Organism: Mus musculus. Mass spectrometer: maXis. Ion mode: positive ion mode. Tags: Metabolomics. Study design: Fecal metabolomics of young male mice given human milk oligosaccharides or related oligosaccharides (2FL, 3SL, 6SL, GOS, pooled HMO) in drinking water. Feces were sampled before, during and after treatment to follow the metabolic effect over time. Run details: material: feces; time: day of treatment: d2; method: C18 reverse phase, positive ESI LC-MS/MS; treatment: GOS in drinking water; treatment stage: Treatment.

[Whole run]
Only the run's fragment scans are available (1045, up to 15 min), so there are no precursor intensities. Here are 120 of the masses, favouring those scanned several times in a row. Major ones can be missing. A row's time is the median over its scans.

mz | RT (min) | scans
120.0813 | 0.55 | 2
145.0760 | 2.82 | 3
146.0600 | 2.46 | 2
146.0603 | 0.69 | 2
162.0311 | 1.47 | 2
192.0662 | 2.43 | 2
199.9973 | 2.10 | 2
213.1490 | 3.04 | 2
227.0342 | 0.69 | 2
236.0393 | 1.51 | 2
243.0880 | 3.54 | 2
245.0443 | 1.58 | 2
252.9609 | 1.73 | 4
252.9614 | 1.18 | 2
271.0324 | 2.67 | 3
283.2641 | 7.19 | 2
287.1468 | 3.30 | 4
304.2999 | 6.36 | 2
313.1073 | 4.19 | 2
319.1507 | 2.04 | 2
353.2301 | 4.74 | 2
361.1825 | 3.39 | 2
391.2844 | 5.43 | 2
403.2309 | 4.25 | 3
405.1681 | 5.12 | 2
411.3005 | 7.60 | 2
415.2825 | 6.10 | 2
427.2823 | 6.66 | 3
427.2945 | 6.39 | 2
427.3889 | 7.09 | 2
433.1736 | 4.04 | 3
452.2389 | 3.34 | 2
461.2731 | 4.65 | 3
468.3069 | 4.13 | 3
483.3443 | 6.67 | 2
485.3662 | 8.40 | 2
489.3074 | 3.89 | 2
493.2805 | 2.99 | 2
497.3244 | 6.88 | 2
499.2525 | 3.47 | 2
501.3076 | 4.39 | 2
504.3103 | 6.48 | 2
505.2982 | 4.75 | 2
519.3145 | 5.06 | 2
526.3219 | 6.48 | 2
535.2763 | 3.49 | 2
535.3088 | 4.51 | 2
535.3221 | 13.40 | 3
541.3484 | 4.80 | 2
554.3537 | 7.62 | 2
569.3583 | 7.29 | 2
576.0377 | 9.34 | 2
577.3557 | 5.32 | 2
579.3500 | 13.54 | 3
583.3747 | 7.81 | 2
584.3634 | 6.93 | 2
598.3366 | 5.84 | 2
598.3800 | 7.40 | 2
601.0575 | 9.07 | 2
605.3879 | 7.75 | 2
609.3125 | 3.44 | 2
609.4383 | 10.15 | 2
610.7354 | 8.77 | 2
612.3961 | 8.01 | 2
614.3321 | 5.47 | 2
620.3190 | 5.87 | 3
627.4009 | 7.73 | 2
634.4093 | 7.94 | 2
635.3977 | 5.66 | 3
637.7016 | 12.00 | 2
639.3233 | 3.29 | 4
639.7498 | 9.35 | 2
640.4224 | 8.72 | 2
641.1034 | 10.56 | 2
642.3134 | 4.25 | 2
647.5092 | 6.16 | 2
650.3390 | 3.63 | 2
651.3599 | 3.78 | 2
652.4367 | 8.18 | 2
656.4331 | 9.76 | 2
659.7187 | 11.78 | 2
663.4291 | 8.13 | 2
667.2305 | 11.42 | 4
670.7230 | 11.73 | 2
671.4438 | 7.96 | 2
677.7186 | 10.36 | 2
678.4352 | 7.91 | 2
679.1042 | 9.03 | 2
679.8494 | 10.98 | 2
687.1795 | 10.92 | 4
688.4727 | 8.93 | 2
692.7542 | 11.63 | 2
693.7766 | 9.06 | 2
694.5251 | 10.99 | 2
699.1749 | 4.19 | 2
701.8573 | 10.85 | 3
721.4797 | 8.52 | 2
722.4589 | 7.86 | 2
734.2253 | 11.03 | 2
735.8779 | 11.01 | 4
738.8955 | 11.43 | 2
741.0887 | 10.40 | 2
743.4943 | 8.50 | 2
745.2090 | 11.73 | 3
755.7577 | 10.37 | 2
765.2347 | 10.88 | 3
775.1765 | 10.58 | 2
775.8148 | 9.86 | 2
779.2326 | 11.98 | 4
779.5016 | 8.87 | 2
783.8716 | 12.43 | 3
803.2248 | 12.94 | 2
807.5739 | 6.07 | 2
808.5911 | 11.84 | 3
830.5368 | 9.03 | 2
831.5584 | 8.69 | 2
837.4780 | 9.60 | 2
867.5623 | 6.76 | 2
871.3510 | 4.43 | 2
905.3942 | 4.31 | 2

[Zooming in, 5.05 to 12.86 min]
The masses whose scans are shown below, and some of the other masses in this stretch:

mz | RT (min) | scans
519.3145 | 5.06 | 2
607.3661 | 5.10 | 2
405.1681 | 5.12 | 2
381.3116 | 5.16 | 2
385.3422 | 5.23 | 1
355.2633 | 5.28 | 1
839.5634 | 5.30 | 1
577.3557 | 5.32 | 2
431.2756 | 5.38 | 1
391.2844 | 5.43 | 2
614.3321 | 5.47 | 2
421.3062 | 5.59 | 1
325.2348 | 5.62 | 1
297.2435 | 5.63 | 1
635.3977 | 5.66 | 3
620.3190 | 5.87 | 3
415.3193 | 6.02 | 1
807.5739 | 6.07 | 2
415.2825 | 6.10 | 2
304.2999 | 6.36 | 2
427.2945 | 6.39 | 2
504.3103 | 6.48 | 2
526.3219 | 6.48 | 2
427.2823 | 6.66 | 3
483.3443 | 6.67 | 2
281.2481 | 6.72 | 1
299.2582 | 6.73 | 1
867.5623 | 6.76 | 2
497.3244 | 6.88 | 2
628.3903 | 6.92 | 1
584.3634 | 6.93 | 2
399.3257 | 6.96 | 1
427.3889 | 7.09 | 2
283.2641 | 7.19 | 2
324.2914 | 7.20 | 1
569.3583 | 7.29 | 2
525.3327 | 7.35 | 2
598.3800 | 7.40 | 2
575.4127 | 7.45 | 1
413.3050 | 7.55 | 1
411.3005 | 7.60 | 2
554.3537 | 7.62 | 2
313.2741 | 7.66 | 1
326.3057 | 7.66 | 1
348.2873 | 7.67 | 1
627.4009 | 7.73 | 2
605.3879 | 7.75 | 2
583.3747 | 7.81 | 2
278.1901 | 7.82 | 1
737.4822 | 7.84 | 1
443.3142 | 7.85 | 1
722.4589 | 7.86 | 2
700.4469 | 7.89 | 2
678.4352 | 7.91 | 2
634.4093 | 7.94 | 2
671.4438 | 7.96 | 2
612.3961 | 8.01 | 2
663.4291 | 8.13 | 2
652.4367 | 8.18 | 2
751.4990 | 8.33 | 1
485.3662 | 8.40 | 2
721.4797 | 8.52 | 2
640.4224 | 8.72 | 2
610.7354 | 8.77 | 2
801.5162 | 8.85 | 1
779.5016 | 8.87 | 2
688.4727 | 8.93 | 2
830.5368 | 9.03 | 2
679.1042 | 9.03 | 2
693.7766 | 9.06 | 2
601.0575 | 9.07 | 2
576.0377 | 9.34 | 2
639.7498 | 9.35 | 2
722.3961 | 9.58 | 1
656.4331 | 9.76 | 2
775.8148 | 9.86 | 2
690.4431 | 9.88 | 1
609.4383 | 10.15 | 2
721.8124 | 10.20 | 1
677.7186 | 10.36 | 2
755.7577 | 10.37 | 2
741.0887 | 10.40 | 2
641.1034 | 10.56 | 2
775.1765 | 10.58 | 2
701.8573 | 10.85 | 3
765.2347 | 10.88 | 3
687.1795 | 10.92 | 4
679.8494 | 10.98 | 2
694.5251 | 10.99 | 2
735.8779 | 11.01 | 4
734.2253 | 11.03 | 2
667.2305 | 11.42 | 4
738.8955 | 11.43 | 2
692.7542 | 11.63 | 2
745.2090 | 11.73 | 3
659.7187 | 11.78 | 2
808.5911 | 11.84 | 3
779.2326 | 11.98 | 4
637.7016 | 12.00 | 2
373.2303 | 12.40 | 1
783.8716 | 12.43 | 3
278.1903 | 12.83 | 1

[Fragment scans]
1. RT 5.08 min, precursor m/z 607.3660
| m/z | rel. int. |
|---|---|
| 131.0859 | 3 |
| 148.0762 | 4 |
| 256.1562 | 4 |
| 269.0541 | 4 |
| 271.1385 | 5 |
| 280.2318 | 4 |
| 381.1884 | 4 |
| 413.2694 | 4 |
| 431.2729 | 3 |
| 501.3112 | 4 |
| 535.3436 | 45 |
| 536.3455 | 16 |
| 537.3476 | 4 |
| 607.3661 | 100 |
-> By mass alone: 131.0859 C10H11+.

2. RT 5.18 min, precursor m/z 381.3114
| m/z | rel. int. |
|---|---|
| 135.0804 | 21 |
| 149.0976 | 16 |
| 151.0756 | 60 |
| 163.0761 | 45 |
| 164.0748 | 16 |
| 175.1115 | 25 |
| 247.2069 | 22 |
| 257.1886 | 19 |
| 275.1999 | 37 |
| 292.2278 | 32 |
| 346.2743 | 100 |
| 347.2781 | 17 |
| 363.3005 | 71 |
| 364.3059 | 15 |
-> Tentative composition C22H41N2O3+.
Peak assignments:
  m/z 135.0804 C9H11O+
  m/z 151.0756 C9H11O2+
  m/z 163.0761 C10H11O2+
  m/z 175.1115 C12H15O+
  m/z 247.2069 C17H27O+
  m/z 292.2278 C18H30NO2+ (C4H11NO lost)
  m/z 346.2743 C22H36NO2+ (H2O + NH3 lost)
  m/z 363.3005 C22H39N2O2+ (H2O lost)

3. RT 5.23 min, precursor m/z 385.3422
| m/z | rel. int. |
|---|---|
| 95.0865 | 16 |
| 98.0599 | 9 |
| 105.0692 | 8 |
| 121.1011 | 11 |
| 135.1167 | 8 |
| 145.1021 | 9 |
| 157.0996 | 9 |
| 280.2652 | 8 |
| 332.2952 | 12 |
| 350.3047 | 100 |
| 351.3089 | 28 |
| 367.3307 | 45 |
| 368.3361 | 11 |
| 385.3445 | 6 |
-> Tentative composition C22H45N2O3+.
Peak assignments:
  m/z 95.0865 C7H11+
  m/z 98.0599 C5H8NO+
  m/z 105.0692 C8H9+
  m/z 121.1011 C9H13+
  m/z 135.1167 C10H15+
  m/z 145.1021 C11H13+
  m/z 280.2652 C18H34NO+
  m/z 332.2952 C22H38NO+ (2 H2O + NH3 lost)
  m/z 350.3047 C22H40NO2+ (H2O + NH3 lost)
  m/z 367.3307 C22H43N2O2+ (H2O lost)
  m/z 385.3445 precursor

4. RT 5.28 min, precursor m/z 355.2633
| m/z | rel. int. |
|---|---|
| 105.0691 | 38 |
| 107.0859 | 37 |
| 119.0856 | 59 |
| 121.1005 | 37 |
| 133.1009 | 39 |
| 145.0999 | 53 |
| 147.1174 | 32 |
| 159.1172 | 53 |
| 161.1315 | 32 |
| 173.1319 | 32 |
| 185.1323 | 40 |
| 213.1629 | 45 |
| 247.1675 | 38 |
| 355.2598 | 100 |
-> Ion formula C24H35O2+; adduct and structure open. Likely class: Steroids and steroid derivatives.
Peak assignments:
  m/z 105.0691 C8H9+
  m/z 107.0859 C8H11+
  m/z 119.0856 C9H11+
  m/z 121.1005 C9H13+
  m/z 133.1009 C10H13+
  m/z 145.0999 C11H13+
  m/z 147.1174 C11H15+
  m/z 159.1172 C12H15+
  m/z 161.1315 C12H17+
  m/z 173.1319 C13H17+
  m/z 185.1323 C14H17+
  m/z 213.1629 C16H21+
  m/z 247.1675 C16H23O2+
  m/z 355.2598 precursor

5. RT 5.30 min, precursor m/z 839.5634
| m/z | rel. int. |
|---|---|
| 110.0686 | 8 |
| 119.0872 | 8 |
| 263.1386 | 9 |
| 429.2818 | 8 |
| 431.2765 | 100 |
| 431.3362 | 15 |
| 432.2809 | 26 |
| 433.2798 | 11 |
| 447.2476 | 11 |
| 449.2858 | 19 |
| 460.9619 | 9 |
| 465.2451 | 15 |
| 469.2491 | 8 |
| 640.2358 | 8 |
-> Tentative composition C48H80NaO10+.
Peak assignments:
  m/z 263.1386 C17H20NaO+
  m/z 431.3362 C24H47O6+
  m/z 447.2476 C27H36NaO4+

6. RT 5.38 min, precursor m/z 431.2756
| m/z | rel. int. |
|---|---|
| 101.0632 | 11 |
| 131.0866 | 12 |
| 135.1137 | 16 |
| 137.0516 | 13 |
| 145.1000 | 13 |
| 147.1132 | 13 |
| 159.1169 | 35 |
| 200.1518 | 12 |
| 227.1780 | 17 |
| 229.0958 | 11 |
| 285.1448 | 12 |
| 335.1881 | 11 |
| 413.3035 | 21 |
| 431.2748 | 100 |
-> Tentative composition C24H40NaO5+. A better scan would help confirm this.

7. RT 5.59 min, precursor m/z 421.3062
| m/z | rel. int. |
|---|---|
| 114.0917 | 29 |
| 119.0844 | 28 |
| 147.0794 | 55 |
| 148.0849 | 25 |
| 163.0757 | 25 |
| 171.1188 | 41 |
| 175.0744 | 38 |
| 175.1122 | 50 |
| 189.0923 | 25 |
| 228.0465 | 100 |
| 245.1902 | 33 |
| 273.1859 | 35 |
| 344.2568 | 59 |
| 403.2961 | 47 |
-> Tentative composition C24H41N2O4+.
Peak assignments:
  m/z 114.0917 C6H12NO+
  m/z 119.0844 C9H11+
  m/z 147.0794 C10H11O+
  m/z 163.0757 C10H11O2+
  m/z 175.0744 C11H11O2+
  m/z 175.1122 C12H15O+
  m/z 189.0923 C12H13O2+
  m/z 245.1902 C17H25O+
  m/z 273.1859 C18H25O2+
  m/z 344.2568 C22H34NO2+ (C2H7NO2 lost)
  m/z 403.2961 C24H39N2O3+ (H2O lost)

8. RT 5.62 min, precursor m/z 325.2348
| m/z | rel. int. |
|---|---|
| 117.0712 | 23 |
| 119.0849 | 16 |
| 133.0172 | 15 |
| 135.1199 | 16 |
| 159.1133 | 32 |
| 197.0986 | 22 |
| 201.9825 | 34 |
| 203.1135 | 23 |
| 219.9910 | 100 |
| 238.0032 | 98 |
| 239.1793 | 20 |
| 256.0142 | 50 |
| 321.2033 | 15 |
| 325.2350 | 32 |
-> Unassigned.

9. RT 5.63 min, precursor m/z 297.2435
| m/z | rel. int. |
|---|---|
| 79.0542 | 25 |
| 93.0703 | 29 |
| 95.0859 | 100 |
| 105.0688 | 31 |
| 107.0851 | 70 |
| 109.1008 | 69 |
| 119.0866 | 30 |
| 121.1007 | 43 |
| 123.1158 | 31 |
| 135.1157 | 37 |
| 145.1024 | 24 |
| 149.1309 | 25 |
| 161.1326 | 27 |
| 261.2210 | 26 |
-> Ion formula C18H33O3+; adduct and structure open.
Peak assignments:
  m/z 79.0542 C6H7+
  m/z 93.0703 C7H9+
  m/z 95.0859 C7H11+
  m/z 105.0688 C8H9+
  m/z 107.0851 C8H11+
  m/z 109.1008 C8H13+
  m/z 119.0866 C9H11+
  m/z 121.1007 C9H13+
  m/z 123.1158 C9H15+
  m/z 135.1157 C10H15+
  m/z 145.1024 C11H13+
  m/z 161.1326 C12H17+
  m/z 261.2210 C18H29O+ (2 H2O lost)

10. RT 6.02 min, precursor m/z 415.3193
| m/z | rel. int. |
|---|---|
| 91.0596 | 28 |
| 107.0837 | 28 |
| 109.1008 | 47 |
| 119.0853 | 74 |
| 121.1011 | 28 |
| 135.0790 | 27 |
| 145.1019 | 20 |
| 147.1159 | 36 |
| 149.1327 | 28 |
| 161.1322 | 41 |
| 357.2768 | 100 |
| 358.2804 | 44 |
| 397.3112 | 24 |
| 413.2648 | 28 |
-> Ion formula C27H43O3+; adduct and structure open. A better scan would help confirm this.
Peak assignments:
  m/z 109.1008 C8H13+
  m/z 119.0853 C9H11+
  m/z 121.1011 C9H13+
  m/z 145.1019 C11H13+
  m/z 147.1159 C11H15+
  m/z 149.1327 C11H17+
  m/z 161.1322 C12H17+
  m/z 357.2768 C24H37O2+ (C3H6O lost)
  m/z 397.3112 C27H41O2+ (H2O lost)

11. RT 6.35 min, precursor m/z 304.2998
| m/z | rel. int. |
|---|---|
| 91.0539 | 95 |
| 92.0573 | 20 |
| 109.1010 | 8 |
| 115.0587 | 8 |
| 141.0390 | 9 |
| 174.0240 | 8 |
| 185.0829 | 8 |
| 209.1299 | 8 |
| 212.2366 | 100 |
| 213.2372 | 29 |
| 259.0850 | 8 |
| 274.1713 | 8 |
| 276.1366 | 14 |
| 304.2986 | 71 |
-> Ion formula C21H38N+; adduct and structure open.
Peak assignments:
  m/z 91.0539 C7H7+
  m/z 109.1010 C8H13+
  m/z 212.2366 C14H30N+ (C7H8 lost)
  m/z 304.2986 precursor

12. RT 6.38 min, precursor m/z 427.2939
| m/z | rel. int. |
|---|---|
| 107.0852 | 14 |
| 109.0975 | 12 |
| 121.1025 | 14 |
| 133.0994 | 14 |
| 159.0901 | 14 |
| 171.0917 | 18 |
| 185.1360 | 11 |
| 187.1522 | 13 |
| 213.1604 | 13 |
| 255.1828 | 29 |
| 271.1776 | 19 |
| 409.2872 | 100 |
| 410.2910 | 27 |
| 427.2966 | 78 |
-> Ion formula C26H39N2O3+; adduct and structure open. A better scan would help confirm this.
Peak assignments:
  m/z 107.0852 C8H11+
  m/z 171.0917 C11H11N2+
  m/z 213.1604 C11H21N2O2+
  m/z 409.2872 C26H37N2O2+ (H2O lost)
  m/z 427.2966 precursor

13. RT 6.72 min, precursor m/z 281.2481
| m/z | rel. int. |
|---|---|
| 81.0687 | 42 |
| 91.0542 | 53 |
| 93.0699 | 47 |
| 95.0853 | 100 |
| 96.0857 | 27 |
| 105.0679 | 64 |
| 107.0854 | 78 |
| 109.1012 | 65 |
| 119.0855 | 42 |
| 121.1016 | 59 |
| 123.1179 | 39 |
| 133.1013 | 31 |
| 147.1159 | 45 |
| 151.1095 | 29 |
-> Ion formula C18H33O2+; adduct and structure open.
Peak assignments:
  m/z 81.0687 C6H9+
  m/z 91.0542 C7H7+
  m/z 93.0699 C7H9+
  m/z 95.0853 C7H11+
  m/z 107.0854 C8H11+
  m/z 109.1012 C8H13+
  m/z 119.0855 C9H11+
  m/z 121.1016 C9H13+
  m/z 123.1179 C9H15+
  m/z 133.1013 C10H13+
  m/z 147.1159 C11H15+

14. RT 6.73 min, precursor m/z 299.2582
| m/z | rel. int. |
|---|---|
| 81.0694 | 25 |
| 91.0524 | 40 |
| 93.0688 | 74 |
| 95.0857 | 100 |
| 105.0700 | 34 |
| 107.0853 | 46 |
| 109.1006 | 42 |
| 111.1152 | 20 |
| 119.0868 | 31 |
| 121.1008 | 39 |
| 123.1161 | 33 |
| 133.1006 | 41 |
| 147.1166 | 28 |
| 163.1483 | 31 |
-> Ion formula C18H35O3+; adduct and structure open.
Peak assignments:
  m/z 81.0694 C6H9+
  m/z 93.0688 C7H9+
  m/z 95.0857 C7H11+
  m/z 105.0700 C8H9+
  m/z 107.0853 C8H11+
  m/z 109.1006 C8H13+
  m/z 119.0868 C9H11+
  m/z 121.1008 C9H13+
  m/z 123.1161 C9H15+
  m/z 133.1006 C10H13+
  m/z 147.1166 C11H15+
  m/z 163.1483 C12H19+

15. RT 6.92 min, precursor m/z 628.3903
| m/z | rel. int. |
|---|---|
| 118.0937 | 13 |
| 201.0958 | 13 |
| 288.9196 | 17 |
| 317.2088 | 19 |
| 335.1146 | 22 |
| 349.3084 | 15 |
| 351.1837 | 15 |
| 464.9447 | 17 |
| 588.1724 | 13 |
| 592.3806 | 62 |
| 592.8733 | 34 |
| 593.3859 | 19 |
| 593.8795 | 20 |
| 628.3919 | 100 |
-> Not annotated.

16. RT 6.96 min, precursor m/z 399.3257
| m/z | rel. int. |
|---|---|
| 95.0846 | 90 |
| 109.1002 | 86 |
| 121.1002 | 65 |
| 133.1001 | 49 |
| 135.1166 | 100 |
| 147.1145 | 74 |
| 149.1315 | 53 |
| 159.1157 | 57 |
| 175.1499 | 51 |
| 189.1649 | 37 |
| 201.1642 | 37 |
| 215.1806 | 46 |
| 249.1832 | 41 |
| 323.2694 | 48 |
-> Ion formula C27H43O2+; adduct and structure open. Likely class: Steroids and steroid derivatives.
Peak assignments:
  m/z 95.0846 C7H11+
  m/z 109.1002 C8H13+
  m/z 121.1002 C9H13+
  m/z 133.1001 C10H13+
  m/z 135.1166 C10H15+
  m/z 149.1315 C11H17+
  m/z 159.1157 C12H15+
  m/z 189.1649 C14H21+
  m/z 201.1642 C15H21+
  m/z 215.1806 C16H23+
  m/z 249.1832 C16H25O2+
Possible structures (probability):
  3beta,7beta-Dihydroxy-5beta-cholestan-26-oic acid, CC(CCCC(C)C1CCC2C3C(O)CC4CC(O)CCC4(C)C3CCC12C)C(=O)O as [M+H-2H2O]+, p=0.17
  3-hydroxy-5-cholestenoic acid, CC(CCCC(C)C1CCC2C3CC=C4CC(O)CCC4(C)C3CCC12C)C(=O)O as [M+H-H2O]+, p=0.06
  something else, p=0.77

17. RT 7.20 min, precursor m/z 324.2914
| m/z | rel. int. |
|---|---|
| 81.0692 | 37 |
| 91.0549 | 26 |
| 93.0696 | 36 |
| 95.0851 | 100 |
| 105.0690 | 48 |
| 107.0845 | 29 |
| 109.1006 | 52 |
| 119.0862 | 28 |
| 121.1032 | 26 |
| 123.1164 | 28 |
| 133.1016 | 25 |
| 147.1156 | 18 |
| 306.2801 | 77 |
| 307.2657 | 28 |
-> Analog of NAE 18:1; mass difference -2.0157, -H2. Formula C20H37NO2, [M+H]+. The scaffold is a hypothesis.
Peak assignments:
  m/z 91.0549 C7H7+
  m/z 93.0696 C7H9+
  m/z 95.0851 C7H11+
  m/z 105.0690 C8H9+
  m/z 107.0845 C8H11+
  m/z 109.1006 C8H13+
  m/z 119.0862 C9H11+
  m/z 123.1164 C9H15+
  m/z 133.1016 C10H13+
  m/z 147.1156 C11H15+
  m/z 306.2801 C20H36NO+ (H2O lost)
  m/z 307.2657 C20H35O2+ (NH3 lost)

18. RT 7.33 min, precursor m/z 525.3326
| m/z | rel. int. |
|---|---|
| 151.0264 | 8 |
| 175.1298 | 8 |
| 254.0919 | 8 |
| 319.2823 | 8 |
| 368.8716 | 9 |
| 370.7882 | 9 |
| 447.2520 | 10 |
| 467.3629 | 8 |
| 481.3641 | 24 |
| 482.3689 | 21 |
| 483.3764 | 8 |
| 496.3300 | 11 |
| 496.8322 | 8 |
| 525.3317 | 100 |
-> Unknown.

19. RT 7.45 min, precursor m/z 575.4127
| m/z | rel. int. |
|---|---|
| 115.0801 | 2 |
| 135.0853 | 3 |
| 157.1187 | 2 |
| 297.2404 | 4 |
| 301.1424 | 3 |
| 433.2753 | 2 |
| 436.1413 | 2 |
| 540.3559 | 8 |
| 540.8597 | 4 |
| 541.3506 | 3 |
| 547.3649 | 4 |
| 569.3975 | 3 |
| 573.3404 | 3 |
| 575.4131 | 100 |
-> Not annotated.

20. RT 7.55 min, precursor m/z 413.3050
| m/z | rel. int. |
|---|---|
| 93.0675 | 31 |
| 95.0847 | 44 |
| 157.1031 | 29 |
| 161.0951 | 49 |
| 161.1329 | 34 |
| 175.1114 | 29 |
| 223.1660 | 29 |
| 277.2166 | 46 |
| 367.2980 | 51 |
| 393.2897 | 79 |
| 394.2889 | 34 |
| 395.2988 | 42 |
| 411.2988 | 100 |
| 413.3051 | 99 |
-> Ion formula C27H41O3+; adduct and structure open.

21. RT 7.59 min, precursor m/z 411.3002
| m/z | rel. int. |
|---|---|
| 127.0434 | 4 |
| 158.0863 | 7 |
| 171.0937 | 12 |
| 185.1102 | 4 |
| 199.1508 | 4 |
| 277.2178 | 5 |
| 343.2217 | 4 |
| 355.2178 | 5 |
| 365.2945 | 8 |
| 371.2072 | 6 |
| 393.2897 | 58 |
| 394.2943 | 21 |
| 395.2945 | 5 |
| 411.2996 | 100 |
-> Neutral losses: H2O to 393.2897, CH2O2 to 365.2945.

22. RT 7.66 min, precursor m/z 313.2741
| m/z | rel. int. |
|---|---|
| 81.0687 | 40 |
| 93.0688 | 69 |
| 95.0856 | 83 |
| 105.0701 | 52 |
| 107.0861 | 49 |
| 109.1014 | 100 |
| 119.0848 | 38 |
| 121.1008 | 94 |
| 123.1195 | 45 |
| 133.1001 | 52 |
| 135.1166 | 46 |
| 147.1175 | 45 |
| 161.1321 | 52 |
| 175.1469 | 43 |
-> Likely formula C19H36O3 ([M+H]+, ion C19H37O3+).
Peak assignments:
  m/z 81.0687 C6H9+
  m/z 93.0688 C7H9+
  m/z 95.0856 C7H11+
  m/z 105.0701 C8H9+
  m/z 107.0861 C8H11+
  m/z 109.1014 C8H13+
  m/z 119.0848 C9H11+
  m/z 121.1008 C9H13+
  m/z 133.1001 C10H13+
  m/z 135.1166 C10H15+
  m/z 147.1175 C11H15+
  m/z 161.1321 C12H17+

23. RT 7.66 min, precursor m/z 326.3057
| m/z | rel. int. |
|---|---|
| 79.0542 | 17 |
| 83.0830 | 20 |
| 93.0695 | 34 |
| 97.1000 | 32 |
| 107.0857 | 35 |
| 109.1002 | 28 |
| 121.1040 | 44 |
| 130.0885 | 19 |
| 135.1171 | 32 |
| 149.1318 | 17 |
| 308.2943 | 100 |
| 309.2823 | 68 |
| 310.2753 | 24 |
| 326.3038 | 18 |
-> Tentatively the lipid NAE 18:1 (C20H39NO2, [M+H]+).
Peak assignments:
  m/z 79.0542 C6H7+
  m/z 93.0695 C7H9+
  m/z 97.1000 C7H13+
  m/z 107.0857 C8H11+
  m/z 109.1002 C8H13+
  m/z 135.1171 C10H15+
  m/z 149.1318 C11H17+
  m/z 308.2943 C20H38NO+ (H2O lost)
  m/z 310.2753 C19H36NO2+ (CH4 lost)
  m/z 326.3038 precursor

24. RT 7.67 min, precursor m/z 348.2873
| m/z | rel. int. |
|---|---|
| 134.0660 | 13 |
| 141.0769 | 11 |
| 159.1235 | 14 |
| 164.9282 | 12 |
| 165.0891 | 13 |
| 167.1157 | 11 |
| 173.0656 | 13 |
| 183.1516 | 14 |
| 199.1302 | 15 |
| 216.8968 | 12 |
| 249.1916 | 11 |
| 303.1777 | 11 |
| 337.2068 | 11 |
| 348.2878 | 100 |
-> Comes out with scan 23, and the two masses fit one molecule, C20H39NO2, as [M+H]+ there and [M+Na]+ here. So this ion is probably C20H39NNaO2+.

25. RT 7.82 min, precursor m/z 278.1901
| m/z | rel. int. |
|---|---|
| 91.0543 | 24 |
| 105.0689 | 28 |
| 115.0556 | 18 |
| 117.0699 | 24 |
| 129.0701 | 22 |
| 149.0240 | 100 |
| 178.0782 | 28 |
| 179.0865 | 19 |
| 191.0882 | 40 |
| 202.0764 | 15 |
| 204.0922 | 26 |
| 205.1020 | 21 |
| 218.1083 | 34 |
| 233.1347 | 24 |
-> Ion formula C20H24N+; adduct and structure open.

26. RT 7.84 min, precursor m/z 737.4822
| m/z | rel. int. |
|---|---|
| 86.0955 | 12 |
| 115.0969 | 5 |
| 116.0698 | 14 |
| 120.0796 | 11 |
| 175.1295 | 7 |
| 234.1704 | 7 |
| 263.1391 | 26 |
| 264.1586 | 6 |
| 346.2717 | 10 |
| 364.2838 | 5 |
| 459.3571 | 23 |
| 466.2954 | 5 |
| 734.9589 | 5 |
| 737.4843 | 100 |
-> By mass alone: 116.0698 C5H10NO2+, 115.0969 C4H11N4+, 86.0955 C5H12N+.

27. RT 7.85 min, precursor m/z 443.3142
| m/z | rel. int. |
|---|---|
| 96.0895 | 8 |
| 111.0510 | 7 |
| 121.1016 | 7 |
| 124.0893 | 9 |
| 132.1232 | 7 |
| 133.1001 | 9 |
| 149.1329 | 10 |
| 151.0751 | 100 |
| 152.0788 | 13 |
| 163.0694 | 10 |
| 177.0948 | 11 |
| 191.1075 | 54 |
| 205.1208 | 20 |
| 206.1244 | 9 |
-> Tentative composition C28H43O4+.
Peak assignments:
  m/z 121.1016 C9H13+
  m/z 133.1001 C10H13+
  m/z 149.1329 C11H17+
  m/z 151.0751 C9H11O2+
  m/z 191.1075 C12H15O2+
  m/z 205.1208 C13H17O2+
Possible structures for C28H42O4 [M+H]+ (probability):
  COc1cc(C)c(O)c(CC=C(C)CC(O)C=C(C)CCCC(C)C(=O)CC=C(C)C)c1, p=0.10
  CC(C)=CC(O)C(O)C(C)=CCCC(C)=CCCC1(C)CCc2cc(O)c(C)c(C)c2O1, p=0.08
  COc1cc(C)c(O)c(CC=C(C)CC(O)C=C(C)CCC=C(C)C(=O)CCC(C)C)c1, p=0.05
  something else, p=0.77

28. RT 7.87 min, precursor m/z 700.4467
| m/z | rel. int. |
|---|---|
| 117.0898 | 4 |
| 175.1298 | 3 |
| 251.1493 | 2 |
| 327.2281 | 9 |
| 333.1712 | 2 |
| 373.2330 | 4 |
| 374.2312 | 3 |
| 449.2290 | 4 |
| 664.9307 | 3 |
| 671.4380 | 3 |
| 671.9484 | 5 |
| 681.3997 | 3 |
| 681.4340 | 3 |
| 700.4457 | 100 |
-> No annotation.

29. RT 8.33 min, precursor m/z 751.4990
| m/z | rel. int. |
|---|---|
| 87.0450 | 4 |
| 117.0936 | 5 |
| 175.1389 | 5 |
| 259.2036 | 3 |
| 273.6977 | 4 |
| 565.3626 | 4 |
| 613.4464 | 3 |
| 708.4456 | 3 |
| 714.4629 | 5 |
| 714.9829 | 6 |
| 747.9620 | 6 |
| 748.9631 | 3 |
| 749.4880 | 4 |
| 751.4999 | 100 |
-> Tentative composition C42H71O11+.

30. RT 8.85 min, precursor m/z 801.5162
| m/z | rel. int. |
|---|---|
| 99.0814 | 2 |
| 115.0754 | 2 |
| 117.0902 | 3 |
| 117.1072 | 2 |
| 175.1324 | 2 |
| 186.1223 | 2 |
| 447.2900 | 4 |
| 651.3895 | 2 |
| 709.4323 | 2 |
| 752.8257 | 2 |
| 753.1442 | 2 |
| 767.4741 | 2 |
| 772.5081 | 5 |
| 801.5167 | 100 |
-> By mass alone: 99.0814 C6H11O+.

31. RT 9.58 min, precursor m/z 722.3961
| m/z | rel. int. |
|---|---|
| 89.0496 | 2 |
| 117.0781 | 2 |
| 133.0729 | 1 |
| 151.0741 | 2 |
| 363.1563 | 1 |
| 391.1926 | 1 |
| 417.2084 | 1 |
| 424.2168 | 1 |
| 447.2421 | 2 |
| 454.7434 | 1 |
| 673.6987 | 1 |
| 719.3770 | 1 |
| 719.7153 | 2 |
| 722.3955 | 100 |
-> Tentative composition C34H60NO15+.
Peak assignments:
  m/z 151.0741 C9H11O2+
  m/z 363.1563 C23H23O4+
  m/z 417.2084 C20H33O9+
  m/z 424.2168 C18H34NO10+
  m/z 447.2421 C18H39O12+
  m/z 722.3955 precursor

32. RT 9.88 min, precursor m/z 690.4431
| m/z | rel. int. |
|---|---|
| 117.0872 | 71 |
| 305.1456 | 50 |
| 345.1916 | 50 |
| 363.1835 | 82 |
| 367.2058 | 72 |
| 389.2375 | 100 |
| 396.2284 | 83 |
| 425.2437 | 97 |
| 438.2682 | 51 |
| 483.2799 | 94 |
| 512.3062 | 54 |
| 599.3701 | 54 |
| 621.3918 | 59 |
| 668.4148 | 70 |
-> Best formula C41H52FN9 as [M+H]+; not identified further.
Peak assignments:
  m/z 305.1456 C20H18FN2+
  m/z 345.1916 C16H22FN8+
  m/z 363.1835 C26H23N2+
  m/z 367.2058 C20H24FN6+
  m/z 389.2375 C26H30FN2+
  m/z 396.2284 C21H27FN7+
  m/z 425.2437 C26H29N6+
  m/z 438.2682 C28H32N5+
  m/z 483.2799 C35H35N2+
  m/z 512.3062 C36H38N3+

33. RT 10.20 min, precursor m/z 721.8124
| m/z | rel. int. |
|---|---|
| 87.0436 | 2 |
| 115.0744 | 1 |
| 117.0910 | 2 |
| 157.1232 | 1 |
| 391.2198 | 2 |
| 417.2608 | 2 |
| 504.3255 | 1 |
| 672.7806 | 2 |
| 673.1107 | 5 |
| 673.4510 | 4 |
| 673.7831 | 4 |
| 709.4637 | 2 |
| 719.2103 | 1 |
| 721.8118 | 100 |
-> By mass alone: 157.1232 C9H17O2+, 87.0436 C4H7O2+.

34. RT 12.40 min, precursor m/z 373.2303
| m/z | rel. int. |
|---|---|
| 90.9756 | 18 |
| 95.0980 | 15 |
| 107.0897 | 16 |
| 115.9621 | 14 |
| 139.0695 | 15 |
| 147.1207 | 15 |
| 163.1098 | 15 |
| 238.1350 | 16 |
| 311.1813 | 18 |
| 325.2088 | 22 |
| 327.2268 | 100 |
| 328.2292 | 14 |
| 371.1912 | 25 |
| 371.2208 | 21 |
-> Neutral losses: CH2O2 to 327.2268.

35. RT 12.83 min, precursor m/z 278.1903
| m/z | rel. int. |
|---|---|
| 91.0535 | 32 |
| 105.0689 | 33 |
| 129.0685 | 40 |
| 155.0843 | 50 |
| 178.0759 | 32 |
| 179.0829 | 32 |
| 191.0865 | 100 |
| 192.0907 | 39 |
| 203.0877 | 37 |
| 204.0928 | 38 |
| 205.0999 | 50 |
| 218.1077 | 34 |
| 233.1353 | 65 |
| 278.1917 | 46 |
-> Ion formula C20H24N+; adduct and structure open. Some main peaks are unassigned, so the spectrum may be mixed.

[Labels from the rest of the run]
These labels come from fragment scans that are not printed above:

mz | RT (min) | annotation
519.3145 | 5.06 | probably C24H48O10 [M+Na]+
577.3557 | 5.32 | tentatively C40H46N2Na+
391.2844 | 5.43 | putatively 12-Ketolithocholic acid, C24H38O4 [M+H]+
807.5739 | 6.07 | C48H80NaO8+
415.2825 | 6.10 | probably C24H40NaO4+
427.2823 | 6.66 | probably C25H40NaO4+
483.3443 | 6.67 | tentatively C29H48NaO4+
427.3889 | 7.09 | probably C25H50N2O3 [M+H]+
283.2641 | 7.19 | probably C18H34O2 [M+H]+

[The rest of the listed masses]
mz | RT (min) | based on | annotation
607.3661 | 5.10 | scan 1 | unlabelled
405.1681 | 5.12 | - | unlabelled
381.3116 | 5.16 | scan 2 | tentatively C22H41N2O3+
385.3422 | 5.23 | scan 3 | tentatively C22H45N2O3+
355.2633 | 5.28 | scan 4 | C24H35O2+
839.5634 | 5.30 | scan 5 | tentatively C48H80NaO10+
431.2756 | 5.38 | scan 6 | tentatively C24H40NaO5+
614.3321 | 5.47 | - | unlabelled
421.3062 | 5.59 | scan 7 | tentatively C24H41N2O4+
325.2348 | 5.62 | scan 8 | unlabelled
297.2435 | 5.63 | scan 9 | C18H33O3+
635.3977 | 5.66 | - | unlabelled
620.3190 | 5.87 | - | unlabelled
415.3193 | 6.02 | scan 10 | probably C27H43O3+
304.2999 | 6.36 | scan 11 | C21H38N+
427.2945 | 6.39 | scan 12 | probably C26H39N2O3+
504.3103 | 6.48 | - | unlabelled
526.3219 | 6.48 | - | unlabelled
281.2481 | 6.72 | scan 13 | C18H33O2+
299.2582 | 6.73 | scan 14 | C18H35O3+
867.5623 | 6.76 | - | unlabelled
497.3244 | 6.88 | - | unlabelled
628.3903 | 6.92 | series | probably an ethoxylated polymer, one of a series 44.026 Da apart in neutral mass
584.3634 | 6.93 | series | probably an ethoxylated polymer, one of a series 44.026 Da apart in neutral mass
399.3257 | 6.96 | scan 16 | C27H43O2+
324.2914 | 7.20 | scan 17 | probably C20H37NO2 [M+H]+
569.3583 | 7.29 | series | probably an ethoxylated polymer, one of a series 44.026 Da apart in neutral mass
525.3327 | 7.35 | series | probably an ethoxylated polymer, one of a series 44.026 Da apart in neutral mass
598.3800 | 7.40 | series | probably an ethoxylated polymer, one of a series 44.026 Da apart in neutral mass
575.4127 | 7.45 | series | probably an ethoxylated polymer, one of a series 44.026 Da apart in neutral mass
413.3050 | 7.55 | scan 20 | probably C27H41O3+
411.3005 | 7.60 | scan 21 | unlabelled
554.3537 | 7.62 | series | probably an ethoxylated polymer, one of a series 44.026 Da apart in neutral mass
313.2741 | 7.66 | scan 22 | probably C19H36O3 [M+H]+
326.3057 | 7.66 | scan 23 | tentatively NAE 18:1, C20H39NO2 [M+H]+
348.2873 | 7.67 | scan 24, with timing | probably [M+Na]+ of the molecule that gives 326.3057 (tentatively NAE 18:1)
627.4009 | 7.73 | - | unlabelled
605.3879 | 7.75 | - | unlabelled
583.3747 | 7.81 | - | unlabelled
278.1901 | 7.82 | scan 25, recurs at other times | probably C20H24N+ (perhaps background, or a peak's tail)
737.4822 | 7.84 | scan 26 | unlabelled
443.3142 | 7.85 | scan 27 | tentatively C28H43O4+
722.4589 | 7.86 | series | probably an ethoxylated polymer, one of a series 44.026 Da apart in neutral mass
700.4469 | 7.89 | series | probably an ethoxylated polymer, one of a series 44.026 Da apart in neutral mass
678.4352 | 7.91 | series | probably an ethoxylated polymer, one of a series 44.026 Da apart in neutral mass
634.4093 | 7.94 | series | probably an ethoxylated polymer, one of a series 44.026 Da apart in neutral mass
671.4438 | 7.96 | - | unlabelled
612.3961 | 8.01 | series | probably an ethoxylated polymer, one of a series 44.026 Da apart in neutral mass
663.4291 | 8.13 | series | probably an ethoxylated polymer, one of a series 44.026 Da apart in neutral mass
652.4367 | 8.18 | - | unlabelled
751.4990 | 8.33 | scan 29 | tentatively C42H71O11+
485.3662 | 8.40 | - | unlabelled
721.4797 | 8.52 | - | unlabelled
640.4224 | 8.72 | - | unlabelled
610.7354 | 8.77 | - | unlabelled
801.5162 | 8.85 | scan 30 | unlabelled
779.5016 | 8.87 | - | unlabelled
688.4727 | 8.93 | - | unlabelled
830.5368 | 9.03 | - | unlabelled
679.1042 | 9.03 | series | probably an ethoxylated polymer, one of a series 44.026 Da apart in neutral mass
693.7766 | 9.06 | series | probably an ethoxylated polymer, one of a series 44.026 Da apart in neutral mass
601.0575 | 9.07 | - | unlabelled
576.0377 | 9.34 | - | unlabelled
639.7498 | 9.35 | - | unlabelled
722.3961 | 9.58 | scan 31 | tentatively C34H60NO15+
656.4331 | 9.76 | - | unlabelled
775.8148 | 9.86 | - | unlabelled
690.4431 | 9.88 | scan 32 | probably C41H52FN9 [M+H]+
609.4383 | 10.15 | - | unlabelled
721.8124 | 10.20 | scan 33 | unlabelled
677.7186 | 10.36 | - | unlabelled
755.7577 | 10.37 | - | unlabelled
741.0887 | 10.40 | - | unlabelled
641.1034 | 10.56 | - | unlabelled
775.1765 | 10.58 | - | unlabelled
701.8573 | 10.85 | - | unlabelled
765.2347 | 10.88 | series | probably an ethoxylated polymer, one of a series 44.026 Da apart in neutral mass
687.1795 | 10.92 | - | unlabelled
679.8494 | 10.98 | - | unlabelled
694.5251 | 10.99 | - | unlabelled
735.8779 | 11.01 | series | probably an ethoxylated polymer, one of a series 44.026 Da apart in neutral mass
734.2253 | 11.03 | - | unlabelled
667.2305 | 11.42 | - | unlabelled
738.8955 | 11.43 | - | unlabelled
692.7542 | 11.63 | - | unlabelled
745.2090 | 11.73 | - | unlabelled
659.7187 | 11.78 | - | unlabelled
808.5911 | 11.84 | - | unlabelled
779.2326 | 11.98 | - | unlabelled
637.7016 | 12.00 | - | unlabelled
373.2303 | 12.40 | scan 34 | unlabelled
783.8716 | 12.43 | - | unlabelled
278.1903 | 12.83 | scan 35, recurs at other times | probably C20H24N+ (the spectrum may be mixed) (perhaps background, or a peak's tail)

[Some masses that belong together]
- At 7.66 min, 2 masses probably come from one molecule, tentatively NAE 18:1 (C20H39NO2): 326.3057 [M+H]+ and 348.2873 [M+Na]+.